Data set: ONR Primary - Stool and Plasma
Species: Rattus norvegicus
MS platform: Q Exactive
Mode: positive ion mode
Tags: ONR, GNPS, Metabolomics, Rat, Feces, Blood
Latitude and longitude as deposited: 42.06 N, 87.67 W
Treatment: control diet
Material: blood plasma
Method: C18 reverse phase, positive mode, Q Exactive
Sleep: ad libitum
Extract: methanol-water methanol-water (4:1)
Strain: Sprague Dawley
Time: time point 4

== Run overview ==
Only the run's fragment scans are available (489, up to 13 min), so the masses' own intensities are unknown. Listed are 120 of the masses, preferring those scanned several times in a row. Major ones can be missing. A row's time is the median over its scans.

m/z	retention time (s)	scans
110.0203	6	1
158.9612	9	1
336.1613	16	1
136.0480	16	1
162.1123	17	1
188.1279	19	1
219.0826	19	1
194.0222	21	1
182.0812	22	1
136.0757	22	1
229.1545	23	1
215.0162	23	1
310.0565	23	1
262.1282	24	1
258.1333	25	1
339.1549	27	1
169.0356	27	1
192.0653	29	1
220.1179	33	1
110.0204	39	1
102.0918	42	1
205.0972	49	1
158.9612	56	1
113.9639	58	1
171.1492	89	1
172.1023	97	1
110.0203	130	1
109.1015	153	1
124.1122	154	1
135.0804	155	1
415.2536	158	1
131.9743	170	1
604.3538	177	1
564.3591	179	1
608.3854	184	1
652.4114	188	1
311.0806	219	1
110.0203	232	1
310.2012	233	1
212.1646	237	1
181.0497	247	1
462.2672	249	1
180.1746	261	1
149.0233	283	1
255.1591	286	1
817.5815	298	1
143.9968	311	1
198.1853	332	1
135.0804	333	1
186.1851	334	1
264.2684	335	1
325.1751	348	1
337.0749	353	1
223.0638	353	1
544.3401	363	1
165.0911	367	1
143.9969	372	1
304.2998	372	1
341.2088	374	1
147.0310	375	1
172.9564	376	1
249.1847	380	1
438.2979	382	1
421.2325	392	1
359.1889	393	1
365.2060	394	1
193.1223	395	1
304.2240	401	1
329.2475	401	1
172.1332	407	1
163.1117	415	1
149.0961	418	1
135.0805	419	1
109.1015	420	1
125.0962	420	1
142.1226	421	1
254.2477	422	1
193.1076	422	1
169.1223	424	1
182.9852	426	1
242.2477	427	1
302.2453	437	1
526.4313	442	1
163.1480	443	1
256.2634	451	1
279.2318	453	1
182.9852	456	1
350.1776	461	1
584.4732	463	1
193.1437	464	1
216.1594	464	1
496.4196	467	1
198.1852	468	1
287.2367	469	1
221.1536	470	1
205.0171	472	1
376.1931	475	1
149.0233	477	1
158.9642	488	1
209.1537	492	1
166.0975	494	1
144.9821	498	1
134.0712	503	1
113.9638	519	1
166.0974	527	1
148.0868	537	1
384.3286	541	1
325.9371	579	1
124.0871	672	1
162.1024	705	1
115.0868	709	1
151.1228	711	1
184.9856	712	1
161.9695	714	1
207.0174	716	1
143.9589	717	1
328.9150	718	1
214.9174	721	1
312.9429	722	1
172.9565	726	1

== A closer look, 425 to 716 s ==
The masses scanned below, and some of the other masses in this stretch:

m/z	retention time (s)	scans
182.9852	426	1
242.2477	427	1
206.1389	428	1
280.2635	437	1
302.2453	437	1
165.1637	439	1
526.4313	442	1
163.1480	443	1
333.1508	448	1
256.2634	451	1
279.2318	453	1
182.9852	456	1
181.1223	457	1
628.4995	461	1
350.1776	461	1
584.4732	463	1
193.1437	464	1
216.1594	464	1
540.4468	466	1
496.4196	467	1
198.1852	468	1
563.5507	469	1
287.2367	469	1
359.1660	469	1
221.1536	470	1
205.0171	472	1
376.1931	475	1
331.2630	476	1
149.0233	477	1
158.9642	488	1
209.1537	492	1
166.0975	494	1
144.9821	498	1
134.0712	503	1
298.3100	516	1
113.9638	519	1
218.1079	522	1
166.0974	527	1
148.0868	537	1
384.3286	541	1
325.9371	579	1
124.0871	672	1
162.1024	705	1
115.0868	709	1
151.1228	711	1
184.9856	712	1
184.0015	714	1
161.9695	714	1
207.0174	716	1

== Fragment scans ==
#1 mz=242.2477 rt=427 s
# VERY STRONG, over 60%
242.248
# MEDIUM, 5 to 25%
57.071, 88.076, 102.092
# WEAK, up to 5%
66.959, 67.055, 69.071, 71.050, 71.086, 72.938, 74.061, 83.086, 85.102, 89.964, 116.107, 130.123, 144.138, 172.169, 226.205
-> Tentatively Pentadecanamide, CCCCCCCCCCCCCCC(N)=O or a related isomer (C15H31NO, [M+H]+). Confidence 0.53. Likely class: Fatty Acyls.
Peak assignments:
  57.071: C4H9+ (loss of C11H23NO)
  67.055: C5H7+
  69.071: C5H9+ (loss of C10H23NO)
  71.050: C4H7O+ (loss of C11H25N)
  71.086: C5H11+ (loss of C10H21NO)
  74.061: C3H8NO+ (loss of C12H24)
  83.086: C6H11+ (loss of C9H21NO)
  85.102: C6H13+ (loss of C9H19NO)
  88.076: C4H10NO+ (loss of C11H22)
  102.092: C5H12NO+ (loss of C10H20)
  116.107: C6H14NO+ (loss of C9H18)
  130.123: C7H16NO+ (loss of C8H16)
  144.138: C8H18NO+ (loss of C7H14)
  172.169: C10H22NO+ (loss of C5H10)
  242.248: C15H32NO+ (precursor)
Structure candidates for C15H31NO [M+H]+, most likely first:
  Pentadecanamide, CCCCCCCCCCCCCCC(N)=O 0.29
  other 0.71

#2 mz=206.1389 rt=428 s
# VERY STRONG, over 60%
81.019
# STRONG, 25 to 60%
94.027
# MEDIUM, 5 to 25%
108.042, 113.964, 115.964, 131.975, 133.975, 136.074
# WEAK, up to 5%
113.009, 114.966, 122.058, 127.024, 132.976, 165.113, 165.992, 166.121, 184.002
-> Best ion formula, uncertain: C9H20NO4+. Another ion of the same compound would help confirm this. Confidence 0.63.

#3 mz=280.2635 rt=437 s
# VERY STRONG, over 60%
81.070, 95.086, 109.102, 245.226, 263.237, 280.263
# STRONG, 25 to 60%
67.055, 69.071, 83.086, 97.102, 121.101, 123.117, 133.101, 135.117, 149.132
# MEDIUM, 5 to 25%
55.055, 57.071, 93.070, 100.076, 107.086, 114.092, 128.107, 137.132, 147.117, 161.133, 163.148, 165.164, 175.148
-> A weak lead: FA 18:2 amide, C18H33NO, [M+H]+. Confidence 0.59.
Peak assignments:
  55.055: C4H7+
  57.071: C4H9+
  67.055: C5H7+
  69.071: C5H9+
  81.070: C6H9+ (loss of C12H25NO)
  83.086: C6H11+ (loss of C12H23NO)
  93.070: C7H9+ (loss of C11H25NO)
  95.086: C7H11+ (loss of C11H23NO)
  97.102: C7H13+ (loss of C11H21NO)
  100.076: C5H10NO+ (loss of C13H24)
  107.086: C8H11+ (loss of C10H23NO)
  109.102: C8H13+ (loss of C10H21NO)
  114.092: C6H12NO+ (loss of C12H22)
  121.101: C9H13+ (loss of C9H21NO)
  123.117: C9H15+ (loss of C9H19NO)
  128.107: C7H14NO+ (loss of C11H20)
  133.101: C10H13+
  135.117: C10H15+ (loss of C8H19NO)
  137.132: C10H17+ (loss of C8H17NO)
  147.117: C11H15+
  149.132: C11H17+ (loss of C7H17NO)
  163.148: C12H19+ (loss of C6H15NO)
  165.164: C12H21+ (loss of C6H13NO)
  245.226: C18H29+ (loss of H2O + NH3)
  263.237: C18H31O+ (loss of NH3)
  280.263: C18H34NO+ (precursor)

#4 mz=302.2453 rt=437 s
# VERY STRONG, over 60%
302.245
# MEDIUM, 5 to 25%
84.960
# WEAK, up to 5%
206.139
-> Elutes with scan 3, and the two masses fit one molecule, C18H33NO, as [M+H]+ there and [M+Na]+ here. So this ion is probably C18H33NNaO+.

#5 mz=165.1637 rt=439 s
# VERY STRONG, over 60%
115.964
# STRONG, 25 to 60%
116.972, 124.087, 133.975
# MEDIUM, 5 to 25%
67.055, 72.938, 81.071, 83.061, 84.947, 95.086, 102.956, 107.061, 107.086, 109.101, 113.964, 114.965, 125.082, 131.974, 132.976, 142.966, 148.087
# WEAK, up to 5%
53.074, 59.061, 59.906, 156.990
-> Composition C12H21+; not identified further. A better scan would help confirm this. Some main peaks are unassigned, so the spectrum may be mixed.

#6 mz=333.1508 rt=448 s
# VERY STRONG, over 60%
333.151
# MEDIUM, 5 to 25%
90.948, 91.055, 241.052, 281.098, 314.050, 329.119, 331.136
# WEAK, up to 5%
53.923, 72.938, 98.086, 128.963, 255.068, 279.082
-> Reads as iron adduct ion (FeC18H29O2+). Confidence 0.58.

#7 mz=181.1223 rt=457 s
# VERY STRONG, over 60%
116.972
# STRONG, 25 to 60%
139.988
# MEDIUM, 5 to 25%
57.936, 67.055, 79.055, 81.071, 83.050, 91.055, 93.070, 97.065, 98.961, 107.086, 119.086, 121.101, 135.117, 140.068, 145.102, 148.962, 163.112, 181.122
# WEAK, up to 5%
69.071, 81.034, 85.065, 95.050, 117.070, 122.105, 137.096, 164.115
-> Ion C11H17O2+, likely [M+H]+ of C11H16O2; structure open. Some main peaks are unassigned, so the spectrum may be mixed.

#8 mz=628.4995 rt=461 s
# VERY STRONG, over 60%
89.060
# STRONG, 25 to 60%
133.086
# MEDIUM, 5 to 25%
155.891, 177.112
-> Tentatively CCCCCCCCCCCCCCOCCOCCOCCOCCOCCOCCOCCOCCOCCO or a related isomer (C32H66O10, [M+NH4]+). Confidence 0.66. Likely class: Organooxygen compounds.
Peak assignments:
  89.060: C4H9O2+
  133.086: C6H13O3+
  177.112: C8H17O4+

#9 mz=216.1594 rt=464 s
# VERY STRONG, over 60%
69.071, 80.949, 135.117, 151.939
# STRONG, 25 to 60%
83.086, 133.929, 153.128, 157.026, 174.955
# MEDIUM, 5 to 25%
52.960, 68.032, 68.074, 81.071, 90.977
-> Best ion formula, uncertain: C11H22NO3+. Another ion of the same compound would help confirm this. Some main peaks are unassigned, so the spectrum may be mixed.

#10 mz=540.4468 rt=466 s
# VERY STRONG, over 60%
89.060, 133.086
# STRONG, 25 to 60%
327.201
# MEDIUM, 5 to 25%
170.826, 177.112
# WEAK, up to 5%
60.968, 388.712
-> Tentatively CCCCCCCCCCCCCCOCCOCCOCCOCCOCCOCCOCCO or a related isomer (C28H58O8, [M+NH4]+). Confidence 0.60. Likely class: Organooxygen compounds.
Peak assignments:
  327.201: C14H31O8+

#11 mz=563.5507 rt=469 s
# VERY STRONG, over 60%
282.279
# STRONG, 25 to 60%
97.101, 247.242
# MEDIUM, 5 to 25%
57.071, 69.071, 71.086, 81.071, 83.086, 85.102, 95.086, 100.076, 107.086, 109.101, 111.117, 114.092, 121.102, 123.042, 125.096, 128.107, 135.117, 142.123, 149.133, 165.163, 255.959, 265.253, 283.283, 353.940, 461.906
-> Composition C36H71N2O2+; not identified further. Confidence 1.00. Likely class: Fatty Acyls.
Peak assignments:
  57.071: C4H9+
  69.071: C5H9+
  71.086: C5H11+
  81.071: C6H9+
  83.086: C6H11+
  85.102: C6H13+
  95.086: C7H11+
  97.101: C7H13+
  100.076: C5H10NO+
  107.086: C8H11+
  109.101: C8H13+
  111.117: C8H15+
  114.092: C6H12NO+
  121.102: C9H13+
  125.096: C8H13O+
  128.107: C7H14NO+
  135.117: C10H15+
  142.123: C8H16NO+
  149.133: C11H17+
  165.163: C12H21+
  247.242: C18H31+
  265.253: C18H33O+

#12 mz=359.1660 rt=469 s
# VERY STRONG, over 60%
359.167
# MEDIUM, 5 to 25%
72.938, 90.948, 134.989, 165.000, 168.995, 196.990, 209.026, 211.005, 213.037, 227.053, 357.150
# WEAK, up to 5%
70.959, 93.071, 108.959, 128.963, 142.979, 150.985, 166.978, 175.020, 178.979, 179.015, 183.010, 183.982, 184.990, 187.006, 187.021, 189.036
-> Reads as iron adduct ion (FeC17H34NOCl+). A better scan would help confirm this. Confidence 0.79.

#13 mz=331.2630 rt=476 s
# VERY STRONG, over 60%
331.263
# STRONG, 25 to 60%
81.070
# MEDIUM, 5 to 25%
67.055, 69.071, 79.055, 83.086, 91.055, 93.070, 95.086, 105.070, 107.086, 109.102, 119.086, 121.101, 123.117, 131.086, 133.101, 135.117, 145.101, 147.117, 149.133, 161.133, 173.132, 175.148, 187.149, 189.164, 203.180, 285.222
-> A weak lead: FA 22:4;O, C22H36O3, [M+H-H2O]+. Confidence 0.84.
Peak assignments:
  67.055: C5H7+
  69.071: C5H9+
  79.055: C6H7+
  81.070: C6H9+
  83.086: C6H11+
  91.055: C7H7+
  93.070: C7H9+
  95.086: C7H11+
  105.070: C8H9+
  107.086: C8H11+
  109.102: C8H13+
  119.086: C9H11+
  121.101: C9H13+
  123.117: C9H15+
  131.086: C10H11+
  133.101: C10H13+ (loss of C12H22O2)
  135.117: C10H15+ (loss of C12H20O2)
  145.101: C11H13+ (loss of C11H22O2)
  147.117: C11H15+ (loss of C11H20O2)
  149.133: C11H17+ (loss of C11H18O2)
  161.133: C12H17+ (loss of C10H18O2)
  173.132: C13H17+ (loss of C9H18O2)
  175.148: C13H19+ (loss of C9H16O2)
  187.149: C14H19+ (loss of C8H16O2)
  189.164: C14H21+ (loss of C8H14O2)
  203.180: C15H23+ (loss of C7H12O2)
  285.222: C20H29O+ (loss of C2H6O)
  331.263: C22H35O2+ (precursor)

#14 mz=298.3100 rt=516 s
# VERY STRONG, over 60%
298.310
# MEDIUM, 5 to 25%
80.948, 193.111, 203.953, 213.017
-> Best ion formula, uncertain: C19H40NO+.

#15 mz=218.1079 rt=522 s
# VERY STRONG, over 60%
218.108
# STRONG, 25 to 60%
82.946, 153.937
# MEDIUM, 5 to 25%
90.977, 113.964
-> Likely inorganic or metal-containing ion. A better scan would help confirm this. Confidence 0.78.

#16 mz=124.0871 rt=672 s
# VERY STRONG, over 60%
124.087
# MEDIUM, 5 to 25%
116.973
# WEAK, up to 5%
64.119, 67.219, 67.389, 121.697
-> Composition C6H10N3+; not identified further. A better scan would help confirm this.

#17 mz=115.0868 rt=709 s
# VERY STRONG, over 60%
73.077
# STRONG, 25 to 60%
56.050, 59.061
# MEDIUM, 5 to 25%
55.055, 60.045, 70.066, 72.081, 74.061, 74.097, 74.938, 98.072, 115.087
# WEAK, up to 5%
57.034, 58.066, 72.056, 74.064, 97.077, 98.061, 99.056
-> Ion C5H11N2O+, likely [M+H]+ of C5H10N2O; structure open. Confidence 0.73.
Peak assignments:
  55.055: C4H7+ (loss of CH4N2O)
  56.050: C3H6N+ (loss of C2H5NO)
  59.061: C2H7N2+ (loss of C3H4O)
  60.045: C2H6NO+ (loss of C3H5N)
  70.066: C4H8N+ (loss of CH3NO)
  72.081: C4H10N+ (loss of HNCO)
  73.077: C3H9N2+ (loss of C2H2O)
  74.061: C3H8NO+ (loss of C2H3N)
  115.087: C5H11N2O+ (precursor)

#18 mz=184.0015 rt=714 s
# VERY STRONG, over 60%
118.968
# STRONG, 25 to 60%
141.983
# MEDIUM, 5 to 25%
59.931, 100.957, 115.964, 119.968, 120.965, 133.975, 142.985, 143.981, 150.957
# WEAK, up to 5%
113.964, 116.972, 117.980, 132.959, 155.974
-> Likely inorganic or metal-containing ion. Confidence 0.80.

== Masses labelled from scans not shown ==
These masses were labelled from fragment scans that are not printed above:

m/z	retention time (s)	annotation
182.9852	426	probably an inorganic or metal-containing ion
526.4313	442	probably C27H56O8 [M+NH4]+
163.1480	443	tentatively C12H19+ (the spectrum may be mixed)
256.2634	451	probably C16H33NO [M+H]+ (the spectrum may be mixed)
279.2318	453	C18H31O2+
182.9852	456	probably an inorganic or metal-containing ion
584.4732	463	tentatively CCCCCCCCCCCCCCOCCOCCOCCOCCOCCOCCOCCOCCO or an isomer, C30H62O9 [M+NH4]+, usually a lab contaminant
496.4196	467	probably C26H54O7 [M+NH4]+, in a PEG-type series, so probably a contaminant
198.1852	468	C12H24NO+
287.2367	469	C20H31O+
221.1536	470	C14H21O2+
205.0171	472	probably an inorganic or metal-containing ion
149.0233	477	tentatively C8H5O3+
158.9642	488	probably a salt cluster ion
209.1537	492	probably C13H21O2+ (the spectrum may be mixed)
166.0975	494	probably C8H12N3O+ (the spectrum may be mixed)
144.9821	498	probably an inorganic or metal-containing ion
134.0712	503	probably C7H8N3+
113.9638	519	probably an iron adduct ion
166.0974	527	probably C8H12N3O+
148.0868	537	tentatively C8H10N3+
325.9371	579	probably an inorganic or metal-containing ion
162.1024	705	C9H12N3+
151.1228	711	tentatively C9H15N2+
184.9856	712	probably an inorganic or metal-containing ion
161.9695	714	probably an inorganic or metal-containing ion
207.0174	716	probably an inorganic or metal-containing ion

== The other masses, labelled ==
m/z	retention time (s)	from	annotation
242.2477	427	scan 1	tentatively Pentadecanamide or an isomer, C15H31NO [M+H]+
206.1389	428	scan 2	tentatively C9H20NO4+
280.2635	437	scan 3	tentatively FA 18:2 amide, C18H33NO [M+H]+
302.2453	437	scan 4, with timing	probably [M+Na]+ of the molecule that gives 280.2635 (tentatively FA 18:2 amide)
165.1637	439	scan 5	probably C12H21+ (the spectrum may be mixed)
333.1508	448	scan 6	probably an iron adduct ion
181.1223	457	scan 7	probably C11H16O2 [M+H]+ (the spectrum may be mixed)
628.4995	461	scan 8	tentatively CCCCCCCCCCCCCCOCCOCCOCCOCCOCCOCCOCCOCCOCCO or an isomer, C32H66O10 [M+NH4]+, usually a lab contaminant
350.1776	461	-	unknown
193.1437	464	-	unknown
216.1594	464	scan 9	tentatively C11H22NO3+ (the spectrum may be mixed)
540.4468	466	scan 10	tentatively CCCCCCCCCCCCCCOCCOCCOCCOCCOCCOCCOCCO or an isomer, C28H58O8 [M+NH4]+, usually a lab contaminant
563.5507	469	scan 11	C36H71N2O2+
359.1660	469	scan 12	probably an iron adduct ion
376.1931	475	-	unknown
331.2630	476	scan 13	tentatively FA 22:4;O, C22H36O3 [M+H-H2O]+
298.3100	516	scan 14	tentatively C19H40NO+
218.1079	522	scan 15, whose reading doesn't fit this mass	unknown
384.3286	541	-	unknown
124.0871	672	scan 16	probably C6H10N3+
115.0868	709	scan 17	probably C5H10N2O [M+H]+
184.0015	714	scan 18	probably an inorganic or metal-containing ion

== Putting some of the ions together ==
- At 437 s, 2 masses probably come from one molecule, tentatively FA 18:2 amide (C18H33NO): 280.2635 [M+H]+ and 302.2453 [M+Na]+.